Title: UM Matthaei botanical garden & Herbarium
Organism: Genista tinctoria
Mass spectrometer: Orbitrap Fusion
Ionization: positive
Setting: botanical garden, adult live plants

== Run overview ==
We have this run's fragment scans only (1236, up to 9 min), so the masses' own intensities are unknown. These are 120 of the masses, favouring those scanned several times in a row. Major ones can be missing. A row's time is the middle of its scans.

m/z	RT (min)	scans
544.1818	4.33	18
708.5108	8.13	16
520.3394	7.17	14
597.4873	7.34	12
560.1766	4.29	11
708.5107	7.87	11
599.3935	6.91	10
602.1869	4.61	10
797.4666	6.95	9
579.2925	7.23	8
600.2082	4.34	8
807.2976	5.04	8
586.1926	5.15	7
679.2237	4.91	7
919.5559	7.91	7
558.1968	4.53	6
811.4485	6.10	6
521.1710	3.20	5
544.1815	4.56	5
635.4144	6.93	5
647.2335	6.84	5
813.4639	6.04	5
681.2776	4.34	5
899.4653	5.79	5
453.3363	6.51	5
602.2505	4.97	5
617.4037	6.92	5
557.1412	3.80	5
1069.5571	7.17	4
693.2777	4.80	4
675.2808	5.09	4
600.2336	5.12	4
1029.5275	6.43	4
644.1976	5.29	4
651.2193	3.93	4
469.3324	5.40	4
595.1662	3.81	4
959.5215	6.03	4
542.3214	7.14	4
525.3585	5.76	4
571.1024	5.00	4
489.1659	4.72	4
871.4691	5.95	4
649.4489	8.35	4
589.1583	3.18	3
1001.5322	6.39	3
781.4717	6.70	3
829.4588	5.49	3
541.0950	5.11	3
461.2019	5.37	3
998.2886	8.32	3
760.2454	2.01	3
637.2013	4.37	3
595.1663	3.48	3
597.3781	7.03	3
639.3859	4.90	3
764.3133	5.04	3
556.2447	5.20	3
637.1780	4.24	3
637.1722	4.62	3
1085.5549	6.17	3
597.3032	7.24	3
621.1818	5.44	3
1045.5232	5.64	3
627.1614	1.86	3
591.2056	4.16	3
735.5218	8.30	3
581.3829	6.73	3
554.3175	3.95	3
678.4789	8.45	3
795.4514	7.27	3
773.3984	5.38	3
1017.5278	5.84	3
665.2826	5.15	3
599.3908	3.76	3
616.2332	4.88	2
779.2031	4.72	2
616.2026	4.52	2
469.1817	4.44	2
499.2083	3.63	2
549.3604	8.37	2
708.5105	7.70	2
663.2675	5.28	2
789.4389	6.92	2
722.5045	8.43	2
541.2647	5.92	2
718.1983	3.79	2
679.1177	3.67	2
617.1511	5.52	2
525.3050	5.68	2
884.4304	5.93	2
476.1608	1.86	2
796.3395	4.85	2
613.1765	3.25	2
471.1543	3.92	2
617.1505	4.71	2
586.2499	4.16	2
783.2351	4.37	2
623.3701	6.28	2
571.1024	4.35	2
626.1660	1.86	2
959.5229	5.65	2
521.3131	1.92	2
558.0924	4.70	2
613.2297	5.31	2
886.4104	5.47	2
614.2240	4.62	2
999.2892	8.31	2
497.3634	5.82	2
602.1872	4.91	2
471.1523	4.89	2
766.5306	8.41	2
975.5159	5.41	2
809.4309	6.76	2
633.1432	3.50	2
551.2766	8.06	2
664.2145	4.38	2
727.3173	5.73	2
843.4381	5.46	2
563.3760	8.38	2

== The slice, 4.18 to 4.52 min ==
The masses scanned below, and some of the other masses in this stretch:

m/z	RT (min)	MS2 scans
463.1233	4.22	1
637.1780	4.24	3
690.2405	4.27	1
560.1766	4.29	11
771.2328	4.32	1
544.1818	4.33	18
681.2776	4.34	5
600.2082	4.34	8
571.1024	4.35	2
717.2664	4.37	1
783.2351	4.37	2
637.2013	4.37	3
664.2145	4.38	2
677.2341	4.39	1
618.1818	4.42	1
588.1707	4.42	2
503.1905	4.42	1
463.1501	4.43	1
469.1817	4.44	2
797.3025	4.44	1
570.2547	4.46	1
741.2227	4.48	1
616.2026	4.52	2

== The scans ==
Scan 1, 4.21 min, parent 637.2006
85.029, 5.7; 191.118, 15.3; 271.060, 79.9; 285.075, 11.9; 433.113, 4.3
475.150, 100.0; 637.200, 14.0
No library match. Formula: undetermined. Mass differences fit C6H10O5 to 475.150. Low-mass fragments fit 85.029 C4H5O2+.

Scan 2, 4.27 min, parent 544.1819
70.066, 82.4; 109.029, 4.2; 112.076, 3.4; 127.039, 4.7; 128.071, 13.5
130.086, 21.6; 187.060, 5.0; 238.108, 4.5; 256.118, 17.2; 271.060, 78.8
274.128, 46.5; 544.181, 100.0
Ion formula C27H30NO11+; adduct and structure open. Confidence 0.97.
Peaks: m/z 544.181 precursor | m/z 274.128 C12H20NO6+ | m/z 271.060 C15H11O5+ | m/z 256.118 C12H18NO5+ | m/z 238.108 C12H16NO4+ | m/z 187.060 C8H11O5+ | m/z 130.086 C6H12NO2+ | m/z 128.071 C6H10NO2+ | m/z 127.039 C6H7O3+ | m/z 112.076 C6H10NO+ | m/z 109.029 C6H5O2+ | m/z 70.066 C4H8N+

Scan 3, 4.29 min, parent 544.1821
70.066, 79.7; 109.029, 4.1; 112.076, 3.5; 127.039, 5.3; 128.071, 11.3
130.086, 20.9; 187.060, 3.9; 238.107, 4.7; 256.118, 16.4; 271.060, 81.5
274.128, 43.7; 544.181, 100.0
Ion formula C27H30NO11+; adduct and structure open. Confidence 0.97.
Peaks: m/z 544.181 precursor | m/z 274.128 C12H20NO6+ | m/z 271.060 C15H11O5+ | m/z 256.118 C12H18NO5+ | m/z 238.107 C12H16NO4+ | m/z 187.060 C8H11O5+ | m/z 130.086 C6H12NO2+ | m/z 128.071 C6H10NO2+ | m/z 127.039 C6H7O3+ | m/z 112.076 C6H10NO+ | m/z 109.029 C6H5O2+ | m/z 70.066 C4H8N+

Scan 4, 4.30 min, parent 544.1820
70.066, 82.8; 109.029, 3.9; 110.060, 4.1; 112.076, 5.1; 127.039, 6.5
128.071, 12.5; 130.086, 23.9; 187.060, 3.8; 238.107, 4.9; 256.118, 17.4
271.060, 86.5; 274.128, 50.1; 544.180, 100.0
Ion formula C27H30NO11+; adduct and structure open. Confidence 0.97.
Peaks: m/z 544.180 precursor | m/z 274.128 C12H20NO6+ | m/z 271.060 C15H11O5+ | m/z 256.118 C12H18NO5+ | m/z 238.107 C12H16NO4+ | m/z 187.060 C8H11O5+ | m/z 130.086 C6H12NO2+ | m/z 128.071 C6H10NO2+ | m/z 127.039 C6H7O3+ | m/z 112.076 C6H10NO+ | m/z 110.060 C6H8NO+ | m/z 109.029 C6H5O2+ | m/z 70.066 C4H8N+

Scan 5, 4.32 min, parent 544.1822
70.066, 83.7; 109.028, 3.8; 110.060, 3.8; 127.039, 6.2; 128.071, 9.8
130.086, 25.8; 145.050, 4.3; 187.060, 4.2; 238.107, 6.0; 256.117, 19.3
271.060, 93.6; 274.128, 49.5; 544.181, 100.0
Ion formula C27H30NO11+; adduct and structure open. Confidence 0.97.
Peaks: m/z 544.181 precursor | m/z 274.128 C12H20NO6+ | m/z 271.060 C15H11O5+ | m/z 256.117 C12H18NO5+ | m/z 238.107 C12H16NO4+ | m/z 187.060 C8H11O5+ | m/z 145.050 C6H9O4+ | m/z 130.086 C6H12NO2+ | m/z 128.071 C6H10NO2+ | m/z 127.039 C6H7O3+ | m/z 110.060 C6H8NO+ | m/z 109.028 C6H5O2+ | m/z 70.066 C4H8N+

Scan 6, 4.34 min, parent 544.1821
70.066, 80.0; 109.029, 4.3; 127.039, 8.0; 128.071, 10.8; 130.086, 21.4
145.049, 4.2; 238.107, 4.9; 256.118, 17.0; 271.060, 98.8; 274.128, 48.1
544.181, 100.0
C27H30NO11+; most likely C27H29NO11 as [M+H]+. No structure assigned. Confidence 0.96.
Peaks: m/z 544.181 precursor | m/z 274.128 C12H20NO6+ | m/z 271.060 C15H11O5+ | m/z 256.118 C12H18NO5+ | m/z 238.107 C12H16NO4+ | m/z 145.049 C6H9O4+ | m/z 130.086 C6H12NO2+ | m/z 128.071 C6H10NO2+ | m/z 127.039 C6H7O3+ | m/z 109.029 C6H5O2+ | m/z 70.066 C4H8N+

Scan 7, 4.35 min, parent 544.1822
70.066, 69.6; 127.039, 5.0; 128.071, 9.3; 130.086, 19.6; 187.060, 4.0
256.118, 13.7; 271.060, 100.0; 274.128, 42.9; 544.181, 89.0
Ion formula C27H30NO11+; adduct and structure open. Confidence 0.97.
Peaks: m/z 544.181 precursor | m/z 274.128 C12H20NO6+ | m/z 271.060 C15H11O5+ | m/z 256.118 C12H18NO5+ | m/z 187.060 C8H11O5+ | m/z 130.086 C6H12NO2+ | m/z 128.071 C6H10NO2+ | m/z 127.039 C6H7O3+ | m/z 70.066 C4H8N+

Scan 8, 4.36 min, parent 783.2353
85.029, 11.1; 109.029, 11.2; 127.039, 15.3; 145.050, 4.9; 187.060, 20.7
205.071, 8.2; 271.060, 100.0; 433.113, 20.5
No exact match. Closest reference: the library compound, CC(=O)OCC1OC(Oc2c(-c3ccc(O)cc3)oc3cc(OC4OC(CO)C(O)C(O)C4O)cc(O)c3c2=O)C(OC2OC(C)C(O)C(O)C2O)C(O)C1O ([M+H]+ 799.2291), shifted by -15.9949 (-O). (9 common, 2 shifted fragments) So [M+H]+ of C35H42O20. The scaffold is a hypothesis.
Peaks: m/z 433.113 C21H21O10+ | m/z 271.060 C15H11O5+ | m/z 205.071 C8H13O6+ | m/z 187.060 C8H11O5+ | m/z 145.050 C6H9O4+ | m/z 127.039 C6H7O3+ | m/z 109.029 C6H5O2+ | m/z 85.029 C4H5O2+

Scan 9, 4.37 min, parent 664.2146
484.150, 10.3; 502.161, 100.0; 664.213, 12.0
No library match. Formula: undetermined. Mass differences fit C6H10O5 to 502.161, C6H12O6 to 484.150.

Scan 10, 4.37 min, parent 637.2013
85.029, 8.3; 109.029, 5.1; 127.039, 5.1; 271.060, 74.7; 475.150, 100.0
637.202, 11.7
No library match. Formula: undetermined. Mass differences fit C6H10O5 to 475.150. Low-mass fragments fit 127.039 C6H7O3+, 109.029 C6H5O2+, 85.029 C4H5O2+.

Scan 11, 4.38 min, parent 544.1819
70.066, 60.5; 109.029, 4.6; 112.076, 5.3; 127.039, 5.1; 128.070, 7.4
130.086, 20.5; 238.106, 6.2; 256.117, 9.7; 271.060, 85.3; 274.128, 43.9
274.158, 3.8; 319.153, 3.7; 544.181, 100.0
C27H30NO11+; most likely C27H29NO11 as [M+H]+. No structure assigned. Confidence 0.96.
Peaks: m/z 544.181 precursor | m/z 319.153 C18H23O5+ | m/z 274.128 C12H20NO6+ | m/z 271.060 C15H11O5+ | m/z 130.086 C6H12NO2+ | m/z 128.070 C6H10NO2+ | m/z 127.039 C6H7O3+ | m/z 112.076 C6H10NO+ | m/z 109.029 C6H5O2+ | m/z 70.066 C4H8N+

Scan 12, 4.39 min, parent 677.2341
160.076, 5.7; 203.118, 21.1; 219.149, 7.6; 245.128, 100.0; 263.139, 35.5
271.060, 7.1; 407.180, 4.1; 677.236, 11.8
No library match. Formula candidates: C35H37N2O12+ 0.12.

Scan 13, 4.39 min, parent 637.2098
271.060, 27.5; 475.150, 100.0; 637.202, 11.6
Ion formula probably C28H38NaO15+. Another ion of the same compound would help confirm this. Much of the strong signal is not assigned to this ion.

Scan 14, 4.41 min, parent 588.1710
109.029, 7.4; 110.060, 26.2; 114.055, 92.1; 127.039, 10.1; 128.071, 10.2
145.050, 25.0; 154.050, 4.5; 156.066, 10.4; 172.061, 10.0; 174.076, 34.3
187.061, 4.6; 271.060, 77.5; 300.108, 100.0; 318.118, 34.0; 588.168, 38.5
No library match. Formula candidates: C28H30NO13+ 0.81. Assuming C28H30NO13+: assigned ions: 318.118 C13H20NO8+, 300.108 C13H18NO7+, 271.060 C15H11O5+, 187.061 C8H11O5+, 174.076 C7H12NO4+, 172.061 C7H10NO4+, 156.066 C7H10NO3+, 154.050 C7H8NO3+, 145.050 C6H9O4+, 127.039 C6H7O3+, 109.029 C6H5O2+.

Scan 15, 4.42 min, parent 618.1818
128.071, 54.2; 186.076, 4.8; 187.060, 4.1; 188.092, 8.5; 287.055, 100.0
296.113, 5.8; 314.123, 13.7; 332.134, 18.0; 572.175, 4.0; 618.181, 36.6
C29H32NO14+; most likely C29H31NO14 as [M+H]+. No structure assigned. Confidence 0.84. Class: Flavonoids.
Peaks: m/z 618.181 precursor | m/z 572.175 C28H30NO12+ (loss of CH2O2) | m/z 332.134 C14H22NO8+ | m/z 314.123 C14H20NO7+ | m/z 296.113 C14H18NO6+ | m/z 287.055 C15H11O6+ | m/z 188.092 C8H14NO4+ | m/z 187.060 C8H11O5+ | m/z 186.076 C8H12NO4+ | m/z 128.071 C6H10NO2+

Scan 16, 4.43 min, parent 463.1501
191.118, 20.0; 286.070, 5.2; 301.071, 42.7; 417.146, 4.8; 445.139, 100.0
Ion formula probably C25H23N2O7+. Confidence 0.79.
Peaks: m/z 445.139 C25H21N2O6+ (loss of H2O) | m/z 417.146 C24H21N2O5+ (loss of CH2O2) | m/z 301.071 C16H13O6+ | m/z 286.070 C15H12NO5+ | m/z 191.118 C11H15N2O+

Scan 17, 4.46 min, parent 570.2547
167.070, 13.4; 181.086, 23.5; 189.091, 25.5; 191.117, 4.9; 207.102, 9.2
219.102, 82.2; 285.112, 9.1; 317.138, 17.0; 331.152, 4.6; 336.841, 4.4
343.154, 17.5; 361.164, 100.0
C27H40NO12+; most likely C27H36O12 as [M+NH4]+. No structure assigned. Confidence 0.99.
Peaks: m/z 361.164 C20H25O6+ | m/z 343.154 C20H23O5+ | m/z 317.138 C18H21O5+ | m/z 285.112 C17H17O4+ | m/z 219.102 C13H15O3+ | m/z 207.102 C12H15O3+ | m/z 189.091 C12H13O2+ | m/z 181.086 C10H13O3+ | m/z 167.070 C9H11O3+

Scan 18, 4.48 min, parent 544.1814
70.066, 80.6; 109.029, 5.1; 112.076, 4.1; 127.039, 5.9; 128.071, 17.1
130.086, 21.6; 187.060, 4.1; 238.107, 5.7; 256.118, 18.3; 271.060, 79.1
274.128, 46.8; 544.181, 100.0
Ion formula C27H30NO11+; adduct and structure open. Confidence 0.97.
Peaks: m/z 544.181 precursor | m/z 274.128 C12H20NO6+ | m/z 271.060 C15H11O5+ | m/z 256.118 C12H18NO5+ | m/z 238.107 C12H16NO4+ | m/z 187.060 C8H11O5+ | m/z 130.086 C6H12NO2+ | m/z 128.071 C6H10NO2+ | m/z 127.039 C6H7O3+ | m/z 112.076 C6H10NO+ | m/z 109.029 C6H5O2+ | m/z 70.066 C4H8N+

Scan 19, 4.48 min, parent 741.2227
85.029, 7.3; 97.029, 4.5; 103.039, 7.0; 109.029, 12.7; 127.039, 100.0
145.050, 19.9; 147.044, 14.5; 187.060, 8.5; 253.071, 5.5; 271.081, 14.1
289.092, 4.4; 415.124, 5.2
Ion formula C33H41O19+; adduct and structure open. Confidence 0.99.
Peaks: m/z 415.124 C18H23O11+ | m/z 289.092 C12H17O8+ | m/z 271.081 C12H15O7+ | m/z 253.071 C12H13O6+ | m/z 187.060 C8H11O5+ | m/z 147.044 C9H7O2+ | m/z 145.050 C6H9O4+ | m/z 127.039 C6H7O3+ | m/z 109.029 C6H5O2+ | m/z 103.039 C4H7O3+ | m/z 97.029 C5H5O2+ | m/z 85.029 C4H5O2+

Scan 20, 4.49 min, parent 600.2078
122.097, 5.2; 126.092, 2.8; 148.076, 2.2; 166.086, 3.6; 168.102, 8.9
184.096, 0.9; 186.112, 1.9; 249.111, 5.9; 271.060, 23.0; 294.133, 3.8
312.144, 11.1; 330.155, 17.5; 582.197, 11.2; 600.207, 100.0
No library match. Formula candidates: C30H34NO12+ 0.82. Top candidate: [M+H]+ of C30H33NO12. Assuming C30H34NO12+: fragments: 582.197 C30H32NO11+, 330.155 C15H24NO7+, 312.144 C15H22NO6+, 294.133 C15H20NO5+, 271.060 C15H11O5+, 249.111 C14H17O4+, 186.112 C9H16NO3+, 184.096 C9H14NO3+, 168.102 C9H14NO2+, 166.086 C9H12NO2+, 148.076 C9H10NO+, 126.092 C7H12NO+, 122.097 C8H12N+. Mass differences fit H2O to 582.197.

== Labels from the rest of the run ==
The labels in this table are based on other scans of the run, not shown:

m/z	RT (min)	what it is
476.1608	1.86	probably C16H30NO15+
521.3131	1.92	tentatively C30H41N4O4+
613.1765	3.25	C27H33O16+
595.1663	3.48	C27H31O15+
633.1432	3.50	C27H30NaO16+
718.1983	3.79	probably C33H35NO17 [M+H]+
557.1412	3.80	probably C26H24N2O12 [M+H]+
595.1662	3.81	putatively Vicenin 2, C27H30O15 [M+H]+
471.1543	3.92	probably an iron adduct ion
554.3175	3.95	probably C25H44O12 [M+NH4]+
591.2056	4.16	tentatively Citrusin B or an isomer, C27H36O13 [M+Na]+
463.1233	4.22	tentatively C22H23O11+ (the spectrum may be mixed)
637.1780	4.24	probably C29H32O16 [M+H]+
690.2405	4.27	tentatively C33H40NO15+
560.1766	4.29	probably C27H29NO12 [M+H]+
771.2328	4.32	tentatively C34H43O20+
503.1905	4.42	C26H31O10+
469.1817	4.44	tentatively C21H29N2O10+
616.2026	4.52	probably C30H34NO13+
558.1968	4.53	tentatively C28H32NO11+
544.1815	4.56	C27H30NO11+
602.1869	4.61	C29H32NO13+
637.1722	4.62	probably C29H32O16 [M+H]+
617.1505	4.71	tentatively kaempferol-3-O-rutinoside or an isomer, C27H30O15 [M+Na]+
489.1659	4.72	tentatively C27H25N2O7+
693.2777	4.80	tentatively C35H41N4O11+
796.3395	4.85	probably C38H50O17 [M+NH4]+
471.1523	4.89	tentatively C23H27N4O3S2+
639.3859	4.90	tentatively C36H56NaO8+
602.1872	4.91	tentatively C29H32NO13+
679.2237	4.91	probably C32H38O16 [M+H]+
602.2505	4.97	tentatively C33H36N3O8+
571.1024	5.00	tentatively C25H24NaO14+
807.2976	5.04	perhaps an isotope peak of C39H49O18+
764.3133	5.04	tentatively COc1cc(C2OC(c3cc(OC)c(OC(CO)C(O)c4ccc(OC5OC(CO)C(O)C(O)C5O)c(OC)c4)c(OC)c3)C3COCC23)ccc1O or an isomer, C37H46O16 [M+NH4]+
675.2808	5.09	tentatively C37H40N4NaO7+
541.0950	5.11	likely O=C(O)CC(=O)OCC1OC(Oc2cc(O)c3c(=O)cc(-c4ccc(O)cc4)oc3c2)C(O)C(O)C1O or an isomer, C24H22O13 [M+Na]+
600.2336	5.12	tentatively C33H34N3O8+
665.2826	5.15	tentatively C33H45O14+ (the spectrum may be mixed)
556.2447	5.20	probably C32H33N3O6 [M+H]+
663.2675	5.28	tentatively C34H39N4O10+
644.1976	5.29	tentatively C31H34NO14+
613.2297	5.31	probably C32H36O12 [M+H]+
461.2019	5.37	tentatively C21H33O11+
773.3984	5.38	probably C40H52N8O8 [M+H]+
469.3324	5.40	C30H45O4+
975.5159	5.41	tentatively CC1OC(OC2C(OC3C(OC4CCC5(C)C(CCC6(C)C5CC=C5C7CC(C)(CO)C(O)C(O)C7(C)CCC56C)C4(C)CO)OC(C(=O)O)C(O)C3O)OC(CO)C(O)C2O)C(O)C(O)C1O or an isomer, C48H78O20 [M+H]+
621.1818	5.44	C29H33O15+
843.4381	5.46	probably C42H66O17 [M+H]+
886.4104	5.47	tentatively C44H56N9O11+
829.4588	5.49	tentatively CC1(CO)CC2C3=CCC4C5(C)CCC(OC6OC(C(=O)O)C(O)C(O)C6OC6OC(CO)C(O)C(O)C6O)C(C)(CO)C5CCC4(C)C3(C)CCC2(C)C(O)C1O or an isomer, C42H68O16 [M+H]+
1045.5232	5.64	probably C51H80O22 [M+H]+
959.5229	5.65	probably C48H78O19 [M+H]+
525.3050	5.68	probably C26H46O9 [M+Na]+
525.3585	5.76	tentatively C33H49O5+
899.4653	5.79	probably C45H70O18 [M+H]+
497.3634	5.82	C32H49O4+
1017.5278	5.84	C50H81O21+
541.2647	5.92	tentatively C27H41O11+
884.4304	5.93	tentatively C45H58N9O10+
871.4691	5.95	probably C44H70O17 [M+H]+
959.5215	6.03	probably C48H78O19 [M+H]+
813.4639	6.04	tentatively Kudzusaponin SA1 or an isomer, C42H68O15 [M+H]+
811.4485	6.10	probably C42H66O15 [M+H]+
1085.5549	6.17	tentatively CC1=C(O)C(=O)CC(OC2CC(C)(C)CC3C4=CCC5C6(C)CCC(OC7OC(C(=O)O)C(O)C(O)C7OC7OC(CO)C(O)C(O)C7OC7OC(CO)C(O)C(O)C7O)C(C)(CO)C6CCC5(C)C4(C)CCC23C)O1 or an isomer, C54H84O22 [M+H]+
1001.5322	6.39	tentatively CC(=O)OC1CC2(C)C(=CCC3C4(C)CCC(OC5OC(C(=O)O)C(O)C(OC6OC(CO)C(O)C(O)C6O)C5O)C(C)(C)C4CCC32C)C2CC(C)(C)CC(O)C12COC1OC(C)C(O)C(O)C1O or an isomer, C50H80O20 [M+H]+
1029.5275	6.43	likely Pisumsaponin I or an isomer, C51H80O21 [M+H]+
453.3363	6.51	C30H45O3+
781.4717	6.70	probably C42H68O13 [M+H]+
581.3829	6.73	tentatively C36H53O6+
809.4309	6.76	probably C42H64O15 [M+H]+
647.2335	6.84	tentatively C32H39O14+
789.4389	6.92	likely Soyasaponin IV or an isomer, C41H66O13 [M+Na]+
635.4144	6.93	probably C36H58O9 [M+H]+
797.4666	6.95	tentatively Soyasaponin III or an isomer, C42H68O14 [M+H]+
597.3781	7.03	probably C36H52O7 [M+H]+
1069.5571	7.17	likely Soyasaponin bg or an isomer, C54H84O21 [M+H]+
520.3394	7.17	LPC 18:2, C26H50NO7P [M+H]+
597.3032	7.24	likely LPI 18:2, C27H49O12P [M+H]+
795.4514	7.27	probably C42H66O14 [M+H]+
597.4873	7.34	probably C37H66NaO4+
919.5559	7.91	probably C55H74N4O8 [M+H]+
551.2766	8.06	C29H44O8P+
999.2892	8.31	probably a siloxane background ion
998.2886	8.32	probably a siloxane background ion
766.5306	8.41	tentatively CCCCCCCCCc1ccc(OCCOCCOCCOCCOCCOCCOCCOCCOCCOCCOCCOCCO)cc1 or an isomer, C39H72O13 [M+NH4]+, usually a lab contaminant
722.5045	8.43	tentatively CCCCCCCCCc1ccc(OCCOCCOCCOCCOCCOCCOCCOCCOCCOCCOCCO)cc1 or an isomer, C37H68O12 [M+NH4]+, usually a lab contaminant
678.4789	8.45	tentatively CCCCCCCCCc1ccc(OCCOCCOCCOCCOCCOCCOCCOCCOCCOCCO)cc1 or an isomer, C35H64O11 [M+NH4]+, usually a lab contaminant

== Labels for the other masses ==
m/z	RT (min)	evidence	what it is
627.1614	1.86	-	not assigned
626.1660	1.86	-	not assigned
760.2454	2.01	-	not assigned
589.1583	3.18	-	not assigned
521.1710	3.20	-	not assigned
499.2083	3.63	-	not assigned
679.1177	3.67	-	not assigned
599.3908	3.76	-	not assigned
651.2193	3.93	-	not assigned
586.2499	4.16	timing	probably [M+NH4]+ of the molecule that gives 591.2056 (tentatively Citrusin B or an isomer)
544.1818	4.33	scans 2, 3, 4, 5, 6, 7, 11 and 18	probably C27H29NO11 [M+H]+
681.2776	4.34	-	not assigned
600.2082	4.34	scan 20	not assigned
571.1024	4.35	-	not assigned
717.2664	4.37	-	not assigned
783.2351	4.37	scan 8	probably C35H42O20 [M+H]+
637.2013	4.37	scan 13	tentatively C28H38NaO15+ (the spectrum may be mixed)
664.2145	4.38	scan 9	not assigned
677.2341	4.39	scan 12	not assigned
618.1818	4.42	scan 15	probably C29H31NO14 [M+H]+
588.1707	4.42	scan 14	not assigned
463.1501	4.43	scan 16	tentatively C25H23N2O7+
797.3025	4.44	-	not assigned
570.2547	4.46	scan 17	probably C27H36O12 [M+NH4]+
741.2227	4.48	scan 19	C33H41O19+
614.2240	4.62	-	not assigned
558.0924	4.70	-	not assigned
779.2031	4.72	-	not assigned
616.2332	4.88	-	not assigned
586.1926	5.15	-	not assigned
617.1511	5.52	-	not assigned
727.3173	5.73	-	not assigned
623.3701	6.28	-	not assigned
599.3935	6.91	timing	probably [M+H-2H2O]+ of the molecule that gives 635.4144 (C36H58O9)
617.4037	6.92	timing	probably [M+H-H2O]+ of the molecule that gives 635.4144 (C36H58O9)
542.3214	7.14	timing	probably [M+Na]+ of the molecule that gives 520.3394 (LPC 18:2)
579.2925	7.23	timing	probably [M+H-H2O]+ of the molecule that gives 597.3032 (likely LPI 18:2)
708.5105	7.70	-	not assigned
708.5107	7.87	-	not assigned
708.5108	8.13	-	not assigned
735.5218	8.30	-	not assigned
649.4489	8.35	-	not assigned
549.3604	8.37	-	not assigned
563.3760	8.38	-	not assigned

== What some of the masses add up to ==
- At 4.16 min, 2 masses probably come from one molecule, tentatively Citrusin B or an isomer (C27H36O13): 591.2056 [M+Na]+ and 586.2499 [M+NH4]+.
- At 6.93 min, 3 masses probably come from one molecule, C36H58O9: 635.4144 [M+H]+, 617.4037 [M+H-H2O]+ and 599.3935 [M+H-2H2O]+.
- At 7.17 min, 2 masses probably come from one molecule, LPC 18:2 (C26H50NO7P): 520.3394 [M+H]+ and 542.3214 [M+Na]+.
- At 7.24 min, 2 masses probably come from one molecule, likely LPI 18:2 (C27H49O12P): 597.3032 [M+H]+ and 579.2925 [M+H-H2O]+.